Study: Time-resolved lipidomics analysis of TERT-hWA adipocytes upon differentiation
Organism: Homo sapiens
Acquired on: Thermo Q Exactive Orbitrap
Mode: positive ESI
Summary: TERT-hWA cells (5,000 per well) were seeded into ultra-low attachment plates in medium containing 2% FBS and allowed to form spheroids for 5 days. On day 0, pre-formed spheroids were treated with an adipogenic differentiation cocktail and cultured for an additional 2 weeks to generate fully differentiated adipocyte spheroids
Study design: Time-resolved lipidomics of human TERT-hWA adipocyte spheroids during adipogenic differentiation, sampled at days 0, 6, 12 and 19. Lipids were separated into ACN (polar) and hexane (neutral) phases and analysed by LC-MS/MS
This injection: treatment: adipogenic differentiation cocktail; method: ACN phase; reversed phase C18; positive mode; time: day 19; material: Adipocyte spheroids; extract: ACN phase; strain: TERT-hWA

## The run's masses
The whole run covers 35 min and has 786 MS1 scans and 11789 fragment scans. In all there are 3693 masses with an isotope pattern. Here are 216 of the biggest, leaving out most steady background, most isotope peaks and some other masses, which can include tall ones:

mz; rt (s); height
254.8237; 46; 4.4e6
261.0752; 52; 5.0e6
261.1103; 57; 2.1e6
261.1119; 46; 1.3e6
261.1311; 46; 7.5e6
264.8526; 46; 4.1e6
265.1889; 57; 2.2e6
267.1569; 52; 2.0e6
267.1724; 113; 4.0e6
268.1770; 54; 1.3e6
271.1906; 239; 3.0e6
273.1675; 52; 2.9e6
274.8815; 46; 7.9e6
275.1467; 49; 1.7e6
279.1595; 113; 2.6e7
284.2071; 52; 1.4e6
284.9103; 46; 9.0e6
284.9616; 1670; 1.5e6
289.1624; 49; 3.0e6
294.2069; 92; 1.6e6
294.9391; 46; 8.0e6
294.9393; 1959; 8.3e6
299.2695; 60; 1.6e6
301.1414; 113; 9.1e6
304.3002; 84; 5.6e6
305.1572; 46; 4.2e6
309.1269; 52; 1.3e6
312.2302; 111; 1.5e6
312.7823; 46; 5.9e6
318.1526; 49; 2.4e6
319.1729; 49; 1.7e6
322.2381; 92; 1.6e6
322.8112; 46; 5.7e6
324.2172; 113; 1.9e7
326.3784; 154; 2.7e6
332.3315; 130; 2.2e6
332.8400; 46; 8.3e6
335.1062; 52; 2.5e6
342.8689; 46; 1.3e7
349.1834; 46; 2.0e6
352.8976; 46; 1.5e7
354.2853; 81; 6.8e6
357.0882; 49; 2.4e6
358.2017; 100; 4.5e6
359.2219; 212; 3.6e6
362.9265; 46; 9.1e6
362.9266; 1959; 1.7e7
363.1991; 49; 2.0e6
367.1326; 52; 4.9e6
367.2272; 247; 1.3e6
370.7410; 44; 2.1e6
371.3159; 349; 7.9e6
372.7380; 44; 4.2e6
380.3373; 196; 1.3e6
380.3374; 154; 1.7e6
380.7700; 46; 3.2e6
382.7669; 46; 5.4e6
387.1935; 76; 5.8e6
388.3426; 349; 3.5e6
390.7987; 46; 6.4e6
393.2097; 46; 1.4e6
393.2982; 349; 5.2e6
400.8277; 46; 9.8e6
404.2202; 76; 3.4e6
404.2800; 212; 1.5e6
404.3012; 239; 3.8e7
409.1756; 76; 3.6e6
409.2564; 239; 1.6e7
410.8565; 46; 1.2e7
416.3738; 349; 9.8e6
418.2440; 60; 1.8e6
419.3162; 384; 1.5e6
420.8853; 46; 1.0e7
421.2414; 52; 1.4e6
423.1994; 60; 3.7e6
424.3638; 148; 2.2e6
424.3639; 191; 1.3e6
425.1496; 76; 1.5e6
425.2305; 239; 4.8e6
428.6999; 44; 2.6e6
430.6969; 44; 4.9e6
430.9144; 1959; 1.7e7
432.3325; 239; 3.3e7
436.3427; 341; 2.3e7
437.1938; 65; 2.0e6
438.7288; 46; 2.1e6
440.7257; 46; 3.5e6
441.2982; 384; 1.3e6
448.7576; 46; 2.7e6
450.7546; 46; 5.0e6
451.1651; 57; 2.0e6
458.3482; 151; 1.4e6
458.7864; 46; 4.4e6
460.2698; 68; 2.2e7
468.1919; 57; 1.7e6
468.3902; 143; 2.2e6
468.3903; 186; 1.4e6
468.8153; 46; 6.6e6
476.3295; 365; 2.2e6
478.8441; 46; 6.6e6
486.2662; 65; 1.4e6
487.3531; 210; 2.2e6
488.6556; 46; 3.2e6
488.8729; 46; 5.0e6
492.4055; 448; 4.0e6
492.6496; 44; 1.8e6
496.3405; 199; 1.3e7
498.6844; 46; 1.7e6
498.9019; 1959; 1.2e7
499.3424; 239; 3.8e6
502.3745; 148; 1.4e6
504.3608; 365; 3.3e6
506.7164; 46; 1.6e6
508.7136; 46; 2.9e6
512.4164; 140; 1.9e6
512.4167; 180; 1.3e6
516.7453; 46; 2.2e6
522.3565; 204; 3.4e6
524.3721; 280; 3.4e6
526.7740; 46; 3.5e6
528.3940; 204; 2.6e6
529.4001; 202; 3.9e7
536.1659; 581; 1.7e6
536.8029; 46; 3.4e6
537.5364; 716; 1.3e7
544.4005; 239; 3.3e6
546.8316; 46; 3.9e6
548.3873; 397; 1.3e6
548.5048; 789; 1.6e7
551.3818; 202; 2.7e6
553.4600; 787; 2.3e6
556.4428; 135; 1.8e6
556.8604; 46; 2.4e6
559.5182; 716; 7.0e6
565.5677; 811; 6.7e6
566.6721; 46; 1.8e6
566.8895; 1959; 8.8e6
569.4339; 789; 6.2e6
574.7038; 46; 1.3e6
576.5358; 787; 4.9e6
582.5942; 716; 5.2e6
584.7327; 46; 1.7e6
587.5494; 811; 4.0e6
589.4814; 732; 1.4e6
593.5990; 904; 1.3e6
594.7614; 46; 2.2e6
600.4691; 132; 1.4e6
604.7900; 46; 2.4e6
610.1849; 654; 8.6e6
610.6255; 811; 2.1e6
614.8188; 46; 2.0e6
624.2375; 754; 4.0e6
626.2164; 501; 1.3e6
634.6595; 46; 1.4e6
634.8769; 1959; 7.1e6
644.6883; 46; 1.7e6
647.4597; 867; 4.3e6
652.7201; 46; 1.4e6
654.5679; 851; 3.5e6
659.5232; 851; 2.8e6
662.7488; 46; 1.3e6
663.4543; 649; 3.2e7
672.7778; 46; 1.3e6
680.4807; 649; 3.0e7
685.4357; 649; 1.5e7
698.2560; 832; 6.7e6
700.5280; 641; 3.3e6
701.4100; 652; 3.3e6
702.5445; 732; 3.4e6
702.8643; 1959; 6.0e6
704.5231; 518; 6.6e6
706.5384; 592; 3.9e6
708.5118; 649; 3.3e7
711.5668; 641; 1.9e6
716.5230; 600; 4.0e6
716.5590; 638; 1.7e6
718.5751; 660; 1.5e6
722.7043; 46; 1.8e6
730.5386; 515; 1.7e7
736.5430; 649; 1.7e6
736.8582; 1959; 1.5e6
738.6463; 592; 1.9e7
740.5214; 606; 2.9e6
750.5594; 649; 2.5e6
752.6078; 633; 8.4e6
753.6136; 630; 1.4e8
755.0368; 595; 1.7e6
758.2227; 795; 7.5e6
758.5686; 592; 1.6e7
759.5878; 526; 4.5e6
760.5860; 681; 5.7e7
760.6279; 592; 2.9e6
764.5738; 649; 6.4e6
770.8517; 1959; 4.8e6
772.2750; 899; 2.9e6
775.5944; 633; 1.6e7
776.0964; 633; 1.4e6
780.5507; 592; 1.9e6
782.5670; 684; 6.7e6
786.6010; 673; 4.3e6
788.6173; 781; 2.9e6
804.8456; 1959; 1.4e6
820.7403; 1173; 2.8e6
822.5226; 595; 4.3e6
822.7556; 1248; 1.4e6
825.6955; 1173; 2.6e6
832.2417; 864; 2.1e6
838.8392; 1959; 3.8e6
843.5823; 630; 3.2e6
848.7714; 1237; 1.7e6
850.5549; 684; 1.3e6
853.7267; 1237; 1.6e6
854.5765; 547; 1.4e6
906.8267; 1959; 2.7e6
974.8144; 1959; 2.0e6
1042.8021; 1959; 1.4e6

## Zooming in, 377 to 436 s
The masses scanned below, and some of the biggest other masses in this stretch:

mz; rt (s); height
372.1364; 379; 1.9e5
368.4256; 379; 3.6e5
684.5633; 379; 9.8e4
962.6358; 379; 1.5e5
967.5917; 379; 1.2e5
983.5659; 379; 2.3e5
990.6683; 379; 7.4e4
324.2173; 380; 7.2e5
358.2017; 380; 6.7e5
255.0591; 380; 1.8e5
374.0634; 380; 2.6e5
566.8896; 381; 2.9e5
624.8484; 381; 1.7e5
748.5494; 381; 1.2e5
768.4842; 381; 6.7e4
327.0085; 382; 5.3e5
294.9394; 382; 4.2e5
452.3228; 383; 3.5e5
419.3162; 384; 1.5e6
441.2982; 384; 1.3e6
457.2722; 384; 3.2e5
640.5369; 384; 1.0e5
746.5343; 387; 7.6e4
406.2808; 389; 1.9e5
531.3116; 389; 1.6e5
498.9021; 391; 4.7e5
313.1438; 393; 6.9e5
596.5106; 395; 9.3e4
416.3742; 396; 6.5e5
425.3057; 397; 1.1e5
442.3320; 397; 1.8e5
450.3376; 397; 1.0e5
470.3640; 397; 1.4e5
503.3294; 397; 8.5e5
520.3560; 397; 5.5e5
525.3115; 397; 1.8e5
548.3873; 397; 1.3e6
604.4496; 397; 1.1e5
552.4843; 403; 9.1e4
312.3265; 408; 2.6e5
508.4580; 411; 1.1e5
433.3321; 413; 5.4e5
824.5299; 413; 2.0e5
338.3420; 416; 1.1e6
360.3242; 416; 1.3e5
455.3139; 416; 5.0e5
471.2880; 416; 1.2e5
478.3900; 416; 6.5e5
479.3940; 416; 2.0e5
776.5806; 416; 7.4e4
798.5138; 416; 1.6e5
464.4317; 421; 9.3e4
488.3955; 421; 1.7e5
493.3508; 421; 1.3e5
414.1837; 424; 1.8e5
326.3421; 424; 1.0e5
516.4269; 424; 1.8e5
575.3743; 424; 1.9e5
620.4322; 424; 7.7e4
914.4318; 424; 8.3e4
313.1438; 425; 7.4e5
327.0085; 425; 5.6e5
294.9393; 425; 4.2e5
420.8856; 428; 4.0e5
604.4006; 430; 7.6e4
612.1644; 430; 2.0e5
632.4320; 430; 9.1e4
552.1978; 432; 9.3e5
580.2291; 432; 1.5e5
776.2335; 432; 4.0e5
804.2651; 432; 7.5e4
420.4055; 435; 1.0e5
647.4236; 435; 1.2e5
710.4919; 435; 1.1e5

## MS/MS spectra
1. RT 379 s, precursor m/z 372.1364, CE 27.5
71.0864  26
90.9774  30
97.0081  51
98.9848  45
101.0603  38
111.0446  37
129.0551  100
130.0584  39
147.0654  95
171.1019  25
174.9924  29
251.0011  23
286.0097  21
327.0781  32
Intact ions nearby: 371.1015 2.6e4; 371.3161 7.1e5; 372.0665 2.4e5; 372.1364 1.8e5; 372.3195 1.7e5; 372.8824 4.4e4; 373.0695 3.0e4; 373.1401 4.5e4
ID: Formula candidates: C20H23NO4P+, score 0.43. Precursor loses C2H7N to 327.0781. By mass alone: 171.1019 C9H15O3+, 147.0654 C6H11O4+, 129.0551 C6H9O3+, 111.0446 C6H7O2+, 101.0603 C5H9O2+. The spectrum may be mixed.

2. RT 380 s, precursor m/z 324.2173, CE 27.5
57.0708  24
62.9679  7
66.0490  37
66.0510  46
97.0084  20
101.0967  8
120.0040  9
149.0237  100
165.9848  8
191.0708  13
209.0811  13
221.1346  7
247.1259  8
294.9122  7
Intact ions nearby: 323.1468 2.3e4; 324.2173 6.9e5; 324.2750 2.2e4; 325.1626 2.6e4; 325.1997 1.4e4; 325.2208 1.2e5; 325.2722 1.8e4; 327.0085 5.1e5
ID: Tentative composition C18H30NO4+. A better scan would help confirm this. Confidence 0.71.
Annotated peaks:
57.0708 C4H9+
101.0967 C6H13O+
149.0237 C8H5O3+
209.0811 C11H13O4+ (C7H17N lost)

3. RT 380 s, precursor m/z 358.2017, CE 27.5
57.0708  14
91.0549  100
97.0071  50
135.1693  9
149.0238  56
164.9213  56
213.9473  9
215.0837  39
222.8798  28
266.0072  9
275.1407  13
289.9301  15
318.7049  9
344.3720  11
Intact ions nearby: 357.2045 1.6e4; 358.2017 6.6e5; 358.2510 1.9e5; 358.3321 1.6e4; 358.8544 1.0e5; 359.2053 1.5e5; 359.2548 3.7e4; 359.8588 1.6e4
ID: Tentative composition C21H28NO4+. The call may need more than this one scan. Some main peaks are unassigned, so the spectrum may be mixed.

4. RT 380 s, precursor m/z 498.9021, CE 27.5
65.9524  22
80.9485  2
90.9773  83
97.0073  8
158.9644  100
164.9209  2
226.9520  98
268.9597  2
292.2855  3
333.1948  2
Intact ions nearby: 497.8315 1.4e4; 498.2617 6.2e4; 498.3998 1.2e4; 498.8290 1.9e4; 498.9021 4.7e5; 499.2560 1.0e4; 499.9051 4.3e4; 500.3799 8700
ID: Reads as salt cluster ion. Confidence 0.96.

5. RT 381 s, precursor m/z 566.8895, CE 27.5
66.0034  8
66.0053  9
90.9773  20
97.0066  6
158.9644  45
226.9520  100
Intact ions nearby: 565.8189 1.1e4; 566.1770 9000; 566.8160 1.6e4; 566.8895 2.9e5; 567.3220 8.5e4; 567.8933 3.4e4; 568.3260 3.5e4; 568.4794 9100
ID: Reads as salt cluster ion. Confidence 0.80.

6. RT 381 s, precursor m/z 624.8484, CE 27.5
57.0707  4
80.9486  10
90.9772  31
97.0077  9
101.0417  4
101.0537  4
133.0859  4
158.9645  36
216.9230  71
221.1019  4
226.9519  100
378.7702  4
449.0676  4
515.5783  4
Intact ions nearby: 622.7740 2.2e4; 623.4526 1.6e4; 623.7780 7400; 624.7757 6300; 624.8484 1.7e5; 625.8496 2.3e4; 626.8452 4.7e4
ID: Reads as inorganic or metal-containing ion. Confidence 0.80.

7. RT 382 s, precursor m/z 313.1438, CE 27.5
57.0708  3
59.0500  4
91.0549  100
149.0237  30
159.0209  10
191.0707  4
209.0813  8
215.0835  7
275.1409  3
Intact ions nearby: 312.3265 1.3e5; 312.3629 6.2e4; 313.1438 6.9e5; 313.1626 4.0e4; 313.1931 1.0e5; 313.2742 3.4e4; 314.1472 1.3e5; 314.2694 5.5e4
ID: Likely Benzyl butyl phthalate, CCCCOC(=O)c1ccccc1C(=O)OCc1ccccc1 or a close isomer (C19H20O4, [M+H]+). Confidence 0.83. Class: Benzene and substituted derivatives.
Annotated peaks:
59.0500 C3H7O+
91.0549 C7H7+
149.0237 C8H5O3+ (C11H16O lost)
191.0707 C11H11O3+ (C8H10O lost)
209.0813 C11H13O4+ (C8H8 lost)

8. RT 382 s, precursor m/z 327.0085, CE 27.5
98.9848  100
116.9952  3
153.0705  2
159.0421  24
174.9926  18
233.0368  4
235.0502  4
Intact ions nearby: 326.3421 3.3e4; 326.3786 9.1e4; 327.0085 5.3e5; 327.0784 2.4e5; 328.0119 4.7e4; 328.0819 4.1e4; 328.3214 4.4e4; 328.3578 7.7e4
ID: Tentative composition C9H19Cl3O4P+.

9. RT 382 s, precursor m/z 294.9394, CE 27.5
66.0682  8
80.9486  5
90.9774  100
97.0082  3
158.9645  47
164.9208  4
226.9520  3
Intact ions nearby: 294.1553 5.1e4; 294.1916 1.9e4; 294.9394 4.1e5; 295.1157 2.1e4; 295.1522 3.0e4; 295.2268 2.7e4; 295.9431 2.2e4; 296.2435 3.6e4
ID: Reads as salt cluster ion. Confidence 0.80.

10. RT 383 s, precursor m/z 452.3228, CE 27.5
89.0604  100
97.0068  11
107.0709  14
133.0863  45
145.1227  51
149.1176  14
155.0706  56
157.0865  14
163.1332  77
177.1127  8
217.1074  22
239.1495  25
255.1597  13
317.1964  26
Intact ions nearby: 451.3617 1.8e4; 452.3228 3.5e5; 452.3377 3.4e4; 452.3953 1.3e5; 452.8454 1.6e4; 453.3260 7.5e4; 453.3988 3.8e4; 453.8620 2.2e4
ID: Likely Bis[2-(2-butoxyethoxy)ethyl] hexandioate, CCCCOCCOCCOC(=O)CCCCC(=O)OCCOCCOCCCC (C22H42O8, [M+NH4]+). Confidence 0.71.
Annotated peaks:
89.0604 C4H9O2+
107.0709 C4H11O3+
133.0863 C6H13O3+
145.1227 C8H17O2+
149.1176 C7H17O3+
155.0706 C8H11O3+
157.0865 C8H13O3+
163.1332 C8H19O3+
177.1127 C8H17O4+
217.1074 C10H17O5+
239.1495 C10H23O6+
Structure candidates for C22H42O8 [M+NH4]+, most likely first:
Bis[2-(2-butoxyethoxy)ethyl] hexandioate, CCCCOCCOCCOC(=O)CCCCC(=O)OCCOCCOCCCC 71%
not listed 29%

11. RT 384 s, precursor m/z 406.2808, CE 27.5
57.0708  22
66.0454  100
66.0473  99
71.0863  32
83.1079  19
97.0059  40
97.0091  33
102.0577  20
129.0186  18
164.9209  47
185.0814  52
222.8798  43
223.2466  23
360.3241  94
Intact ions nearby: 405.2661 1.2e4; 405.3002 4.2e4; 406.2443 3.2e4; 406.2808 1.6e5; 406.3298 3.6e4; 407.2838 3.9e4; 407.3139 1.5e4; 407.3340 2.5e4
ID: Tentative composition C20H40NO7+. The call may need more than this one scan. Some main peaks are unassigned, so the spectrum may be mixed.

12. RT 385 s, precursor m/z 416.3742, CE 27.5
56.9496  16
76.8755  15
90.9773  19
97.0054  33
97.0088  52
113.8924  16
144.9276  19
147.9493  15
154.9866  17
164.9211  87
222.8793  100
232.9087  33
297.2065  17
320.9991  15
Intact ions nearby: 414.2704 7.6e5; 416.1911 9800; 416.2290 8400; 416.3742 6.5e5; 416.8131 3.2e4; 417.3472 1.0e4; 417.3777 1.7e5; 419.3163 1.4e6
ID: Tentative composition C24H50NO4+. A better scan would help confirm this. Some main peaks are unassigned, so the spectrum may be mixed.

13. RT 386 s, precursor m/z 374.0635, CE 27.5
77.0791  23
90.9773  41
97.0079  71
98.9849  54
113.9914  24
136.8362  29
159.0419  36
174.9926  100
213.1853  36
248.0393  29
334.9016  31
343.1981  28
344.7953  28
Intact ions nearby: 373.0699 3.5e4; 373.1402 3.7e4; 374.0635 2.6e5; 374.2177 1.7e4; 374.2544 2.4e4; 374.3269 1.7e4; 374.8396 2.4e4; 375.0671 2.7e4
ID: Reads as inorganic or metal-containing ion. A better scan would help confirm this. Confidence 0.78.

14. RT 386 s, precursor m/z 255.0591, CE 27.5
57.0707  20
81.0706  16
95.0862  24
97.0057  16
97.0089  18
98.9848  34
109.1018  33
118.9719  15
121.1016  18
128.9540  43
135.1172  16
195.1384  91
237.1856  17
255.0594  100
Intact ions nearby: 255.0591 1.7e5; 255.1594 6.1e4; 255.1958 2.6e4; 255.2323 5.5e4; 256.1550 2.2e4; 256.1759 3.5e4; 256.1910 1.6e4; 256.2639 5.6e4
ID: Unassigned. The spectrum may be mixed.

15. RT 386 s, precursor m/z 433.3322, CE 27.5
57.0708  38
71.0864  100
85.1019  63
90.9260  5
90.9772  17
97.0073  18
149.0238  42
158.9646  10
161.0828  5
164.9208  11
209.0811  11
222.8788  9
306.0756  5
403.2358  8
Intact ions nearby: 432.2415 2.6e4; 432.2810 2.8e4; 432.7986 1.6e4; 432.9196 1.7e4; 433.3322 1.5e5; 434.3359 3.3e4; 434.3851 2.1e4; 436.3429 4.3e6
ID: Likely formula C27H44O4 ([M+H]+, ion C27H45O4+). A better scan would help confirm this. Confidence 0.73.
Annotated peaks:
57.0708 C4H9+
71.0864 C5H11+
85.1019 C6H13+
149.0238 C8H5O3+
209.0811 C11H13O4+
Structure candidates for C27H44O4 [M+H]+, most likely first:
CC(CCCOC(=O)c1ccccc1C(=O)OCCC(C)CC(C)(C)C)CC(C)(C)C (in silico) 5%
2-O-decyl 1-O-nonyl benzene-1,2-dicarboxylate, CCCCCCCCCCOC(=O)c1ccccc1C(=O)OCCCCCCCCC 5%
not listed 90%

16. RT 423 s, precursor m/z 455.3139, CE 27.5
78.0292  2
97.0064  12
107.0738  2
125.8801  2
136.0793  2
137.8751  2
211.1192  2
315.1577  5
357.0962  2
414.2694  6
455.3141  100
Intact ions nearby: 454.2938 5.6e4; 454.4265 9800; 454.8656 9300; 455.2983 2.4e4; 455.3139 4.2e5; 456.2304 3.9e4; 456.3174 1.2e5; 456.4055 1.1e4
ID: This mass peaks at the same time as that of scan 15, and together they fit one molecule, C27H44O4, as [M+H]+ there and [M+Na]+ here. That would make the ion C27H44NaO4+.

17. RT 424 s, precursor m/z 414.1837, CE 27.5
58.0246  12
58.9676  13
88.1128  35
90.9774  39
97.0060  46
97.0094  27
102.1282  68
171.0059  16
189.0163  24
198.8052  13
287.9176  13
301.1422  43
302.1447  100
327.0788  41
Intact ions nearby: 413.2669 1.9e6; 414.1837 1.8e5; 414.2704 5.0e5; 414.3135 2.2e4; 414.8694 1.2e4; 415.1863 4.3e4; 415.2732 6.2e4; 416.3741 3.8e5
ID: By mass alone: 102.1282 C6H16N+, 88.1128 C5H14N+. The spectrum may be mixed.

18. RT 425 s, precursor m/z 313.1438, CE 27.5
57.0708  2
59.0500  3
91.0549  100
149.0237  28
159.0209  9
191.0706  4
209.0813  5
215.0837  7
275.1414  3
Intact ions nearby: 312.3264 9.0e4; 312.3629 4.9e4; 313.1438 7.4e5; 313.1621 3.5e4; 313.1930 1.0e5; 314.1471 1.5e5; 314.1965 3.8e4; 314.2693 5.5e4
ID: Likely Benzyl butyl phthalate, CCCCOC(=O)c1ccccc1C(=O)OCc1ccccc1 or a close isomer (C19H20O4, [M+H]+). Confidence 0.83. Class: Benzene and substituted derivatives.
Annotated peaks:
91.0549 C7H7+
149.0237 C8H5O3+ (C11H16O lost)
191.0706 C11H11O3+ (C8H10O lost)
209.0813 C11H13O4+ (C8H8 lost)

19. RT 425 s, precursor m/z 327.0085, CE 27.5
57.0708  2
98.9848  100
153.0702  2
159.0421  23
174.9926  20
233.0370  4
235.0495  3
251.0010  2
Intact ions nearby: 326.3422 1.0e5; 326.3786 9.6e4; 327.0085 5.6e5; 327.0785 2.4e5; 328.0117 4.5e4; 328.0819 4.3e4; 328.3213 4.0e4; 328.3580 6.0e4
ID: Tentative composition C9H19Cl3O4P+.

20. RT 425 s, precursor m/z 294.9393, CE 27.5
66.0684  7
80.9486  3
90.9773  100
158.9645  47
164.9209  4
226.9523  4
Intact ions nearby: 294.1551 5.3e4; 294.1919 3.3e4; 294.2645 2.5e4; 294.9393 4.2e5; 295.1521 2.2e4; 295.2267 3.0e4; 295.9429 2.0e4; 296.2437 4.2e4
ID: Reads as salt cluster ion. Confidence 0.80.

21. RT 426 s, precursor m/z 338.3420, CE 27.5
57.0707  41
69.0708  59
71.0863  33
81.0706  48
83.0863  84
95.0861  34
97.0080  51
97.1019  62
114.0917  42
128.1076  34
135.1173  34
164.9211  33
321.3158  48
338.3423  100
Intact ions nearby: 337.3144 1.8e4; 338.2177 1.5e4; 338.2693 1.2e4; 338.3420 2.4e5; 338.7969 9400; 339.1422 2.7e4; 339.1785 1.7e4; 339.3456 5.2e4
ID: A weak lead: FA 22:1 amide, C22H43NO, [M+H]+. Confidence 0.55.
Annotated peaks:
57.0707 C4H9+
69.0708 C5H9+
71.0863 C5H11+
81.0706 C6H9+
83.0863 C6H11+
95.0861 C7H11+
97.1019 C7H13+
114.0917 C6H12NO+
128.1076 C7H14NO+
135.1173 C10H15+
321.3158 C22H41O+ (NH3 lost)
338.3423 C22H44NO+ (precursor)

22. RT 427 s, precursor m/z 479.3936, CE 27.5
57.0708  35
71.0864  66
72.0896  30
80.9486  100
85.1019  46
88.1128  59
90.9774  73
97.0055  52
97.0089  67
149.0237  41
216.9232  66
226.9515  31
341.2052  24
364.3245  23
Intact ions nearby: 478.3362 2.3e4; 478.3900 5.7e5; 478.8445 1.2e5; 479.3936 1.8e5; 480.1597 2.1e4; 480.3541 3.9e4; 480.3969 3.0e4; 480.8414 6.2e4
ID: Tentative composition C29H52NO4+. The selected precursor is its M+1 isotope peak.

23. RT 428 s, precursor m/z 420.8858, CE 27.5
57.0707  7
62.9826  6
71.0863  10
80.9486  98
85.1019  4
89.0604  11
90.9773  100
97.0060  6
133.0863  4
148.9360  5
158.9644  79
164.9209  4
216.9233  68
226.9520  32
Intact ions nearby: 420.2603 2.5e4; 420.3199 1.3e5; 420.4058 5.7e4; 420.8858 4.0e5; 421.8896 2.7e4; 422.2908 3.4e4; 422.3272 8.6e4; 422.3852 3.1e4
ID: Reads as inorganic or metal-containing ion. Confidence 0.80.

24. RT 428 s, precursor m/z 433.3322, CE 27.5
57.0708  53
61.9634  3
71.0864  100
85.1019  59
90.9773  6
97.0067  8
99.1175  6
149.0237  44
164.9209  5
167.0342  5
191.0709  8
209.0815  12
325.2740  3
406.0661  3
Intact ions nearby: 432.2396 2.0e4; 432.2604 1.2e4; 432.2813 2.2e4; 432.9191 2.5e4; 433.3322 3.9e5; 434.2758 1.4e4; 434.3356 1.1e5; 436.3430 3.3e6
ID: Likely formula C27H44O4 ([M+H]+, ion C27H45O4+). Confidence 0.90.
Annotated peaks:
57.0708 C4H9+
71.0864 C5H11+
85.1019 C6H13+
99.1175 C7H15+
149.0237 C8H5O3+
167.0342 C8H7O4+
191.0709 C11H11O3+
209.0815 C11H13O4+
Structure candidates for C27H44O4 [M+H]+, most likely first:
CC(C)CCCCCCCOC(=O)c1ccccc1C(=O)OCCCCCCC(C)C 14%
2-O-decyl 1-O-nonyl benzene-1,2-dicarboxylate, CCCCCCCCCCOC(=O)c1ccccc1C(=O)OCCCCCCCCC 9%
not listed 77%

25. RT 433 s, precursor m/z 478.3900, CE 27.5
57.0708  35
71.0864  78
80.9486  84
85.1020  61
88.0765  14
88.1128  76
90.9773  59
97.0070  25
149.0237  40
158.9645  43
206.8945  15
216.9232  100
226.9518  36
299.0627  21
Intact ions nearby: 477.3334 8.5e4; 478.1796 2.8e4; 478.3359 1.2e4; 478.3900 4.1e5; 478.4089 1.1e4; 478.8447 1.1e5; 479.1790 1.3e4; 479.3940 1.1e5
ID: Tentative composition C29H52NO4+. A better scan would help confirm this. Some main peaks are unassigned, so the spectrum may be mixed.

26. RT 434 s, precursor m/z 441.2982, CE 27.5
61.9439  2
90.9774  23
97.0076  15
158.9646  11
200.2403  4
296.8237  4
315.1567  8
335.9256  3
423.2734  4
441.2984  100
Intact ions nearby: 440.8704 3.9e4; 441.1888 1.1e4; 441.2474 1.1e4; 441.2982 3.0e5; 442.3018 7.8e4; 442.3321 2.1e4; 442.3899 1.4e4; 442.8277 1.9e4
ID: Composition C26H42NaO4+; not identified further.

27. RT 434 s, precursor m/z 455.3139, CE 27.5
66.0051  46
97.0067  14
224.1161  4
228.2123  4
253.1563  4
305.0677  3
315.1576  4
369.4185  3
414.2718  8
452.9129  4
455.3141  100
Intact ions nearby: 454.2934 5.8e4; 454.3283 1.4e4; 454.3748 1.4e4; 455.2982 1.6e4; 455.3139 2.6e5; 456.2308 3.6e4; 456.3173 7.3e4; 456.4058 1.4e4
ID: This mass peaks at the same time as that of scan 15, and the two masses fit one molecule, C27H44O4, as [M+H]+ there and [M+Na]+ here. That would make the ion C27H44NaO4+.

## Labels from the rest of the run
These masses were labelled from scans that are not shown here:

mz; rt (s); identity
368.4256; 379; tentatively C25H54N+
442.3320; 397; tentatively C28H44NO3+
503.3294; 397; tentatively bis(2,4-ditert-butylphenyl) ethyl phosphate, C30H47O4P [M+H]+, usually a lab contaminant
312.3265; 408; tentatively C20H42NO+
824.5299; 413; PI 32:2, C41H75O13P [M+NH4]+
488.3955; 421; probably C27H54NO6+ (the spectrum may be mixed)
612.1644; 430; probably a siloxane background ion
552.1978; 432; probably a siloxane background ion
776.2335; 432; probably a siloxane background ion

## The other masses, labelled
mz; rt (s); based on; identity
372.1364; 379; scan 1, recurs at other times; unknown (perhaps background, or a peak's tail)
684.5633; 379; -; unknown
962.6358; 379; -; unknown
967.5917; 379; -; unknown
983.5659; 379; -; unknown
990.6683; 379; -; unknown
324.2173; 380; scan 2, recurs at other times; tentatively C18H30NO4+ (perhaps background, or a peak's tail)
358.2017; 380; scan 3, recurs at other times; tentatively C21H28NO4+ (the spectrum may be mixed) (perhaps background, or a peak's tail)
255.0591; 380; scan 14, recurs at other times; unknown (perhaps background, or a peak's tail)
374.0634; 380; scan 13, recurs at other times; probably an inorganic or metal-containing ion (perhaps background, or a peak's tail)
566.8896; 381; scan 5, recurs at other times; probably a salt cluster ion (perhaps background, or a peak's tail)
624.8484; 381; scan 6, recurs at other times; probably an inorganic or metal-containing ion (perhaps background, or a peak's tail)
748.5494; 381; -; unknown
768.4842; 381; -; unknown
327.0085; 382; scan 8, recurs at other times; tentatively C9H19Cl3O4P+ (perhaps background, or a peak's tail)
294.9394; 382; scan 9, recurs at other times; probably a salt cluster ion (perhaps background, or a peak's tail)
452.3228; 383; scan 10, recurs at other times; likely Bis[2-(2-butoxyethoxy)ethyl] hexandioate, C22H42O8 [M+NH4]+, usually a lab contaminant (perhaps background, or a peak's tail)
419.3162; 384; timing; probably [M+H]+ of the molecule that gives 441.2982 (C26H42O4)
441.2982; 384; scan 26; probably C26H42NaO4+, which with 419.3162 and 457.2722 fits [M+Na]+ of C26H42O4
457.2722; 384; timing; probably [M+K]+ of the molecule that gives 441.2982 (C26H42O4)
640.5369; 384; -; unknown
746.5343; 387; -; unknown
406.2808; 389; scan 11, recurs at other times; tentatively C20H40NO7+ (the spectrum may be mixed) (perhaps background, or a peak's tail)
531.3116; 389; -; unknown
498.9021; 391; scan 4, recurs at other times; probably a salt cluster ion (perhaps background, or a peak's tail)
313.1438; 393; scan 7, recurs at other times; likely Benzyl butyl phthalate or an isomer, C19H20O4 [M+H]+, usually a lab contaminant (perhaps background, or a peak's tail)
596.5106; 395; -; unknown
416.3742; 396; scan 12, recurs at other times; tentatively C24H50NO4+ (the spectrum may be mixed) (perhaps background, or a peak's tail)
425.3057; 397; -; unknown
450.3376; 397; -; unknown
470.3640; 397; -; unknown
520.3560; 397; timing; probably [M+NH4]+ of the molecule that gives 503.3294 (tentatively bis(2,4-ditert-butylphenyl) ethyl phosphate), usually a lab contaminant
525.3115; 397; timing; probably [M+Na]+ of the molecule that gives 503.3294 (tentatively bis(2,4-ditert-butylphenyl) ethyl phosphate), usually a lab contaminant
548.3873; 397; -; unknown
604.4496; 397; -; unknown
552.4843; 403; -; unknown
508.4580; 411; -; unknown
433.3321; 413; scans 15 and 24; probably C27H44O4 [M+H]+
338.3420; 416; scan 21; tentatively FA 22:1 amide, C22H43NO [M+H]+, usually a lab contaminant
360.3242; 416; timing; probably [M+Na]+ of the molecule that gives 338.3420 (tentatively FA 22:1 amide), usually a lab contaminant
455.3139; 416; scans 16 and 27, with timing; probably [M+Na]+ of the molecule that gives 433.3321 (C27H44O4)
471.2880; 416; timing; probably [M+K]+ of the molecule that gives 433.3321 (C27H44O4)
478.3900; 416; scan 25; tentatively C29H52NO4+ (the spectrum may be mixed)
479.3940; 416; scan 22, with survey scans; probably an isotope peak of 478.3900
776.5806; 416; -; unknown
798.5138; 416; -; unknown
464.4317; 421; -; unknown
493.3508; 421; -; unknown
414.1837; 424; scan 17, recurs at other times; unknown (perhaps background, or a peak's tail)
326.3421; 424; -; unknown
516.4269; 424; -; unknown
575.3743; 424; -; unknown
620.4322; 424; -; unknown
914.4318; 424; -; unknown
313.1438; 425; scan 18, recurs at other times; likely Benzyl butyl phthalate or an isomer, C19H20O4 [M+H]+, usually a lab contaminant (perhaps background, or a peak's tail)
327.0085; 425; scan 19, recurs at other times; tentatively C9H19Cl3O4P+ (perhaps background, or a peak's tail)
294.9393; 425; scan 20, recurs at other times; probably a salt cluster ion (perhaps background, or a peak's tail)
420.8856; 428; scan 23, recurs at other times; probably an inorganic or metal-containing ion (perhaps background, or a peak's tail)
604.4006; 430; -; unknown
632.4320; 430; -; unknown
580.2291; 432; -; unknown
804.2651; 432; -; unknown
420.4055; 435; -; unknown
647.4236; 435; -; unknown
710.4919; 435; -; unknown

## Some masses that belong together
- At 384 s, 3 masses probably come from one molecule, C26H42O4: 441.2982 [M+Na]+, 419.3162 [M+H]+ and 457.2722 [M+K]+.
- At 397 s, 3 masses probably come from one molecule, tentatively bis(2,4-ditert-butylphenyl) ethyl phosphate (C30H47O4P), usually a lab contaminant: 503.3294 [M+H]+, 525.3115 [M+Na]+ and 520.3560 [M+NH4]+.
- At 413 s, 3 masses probably come from one molecule, C27H44O4: 433.3321 [M+H]+, 455.3139 [M+Na]+ and 471.2880 [M+K]+.
- At 416 s, 2 masses probably come from one molecule, tentatively FA 22:1 amide (C22H43NO), usually a lab contaminant: 338.3420 [M+H]+ and 360.3242 [M+Na]+.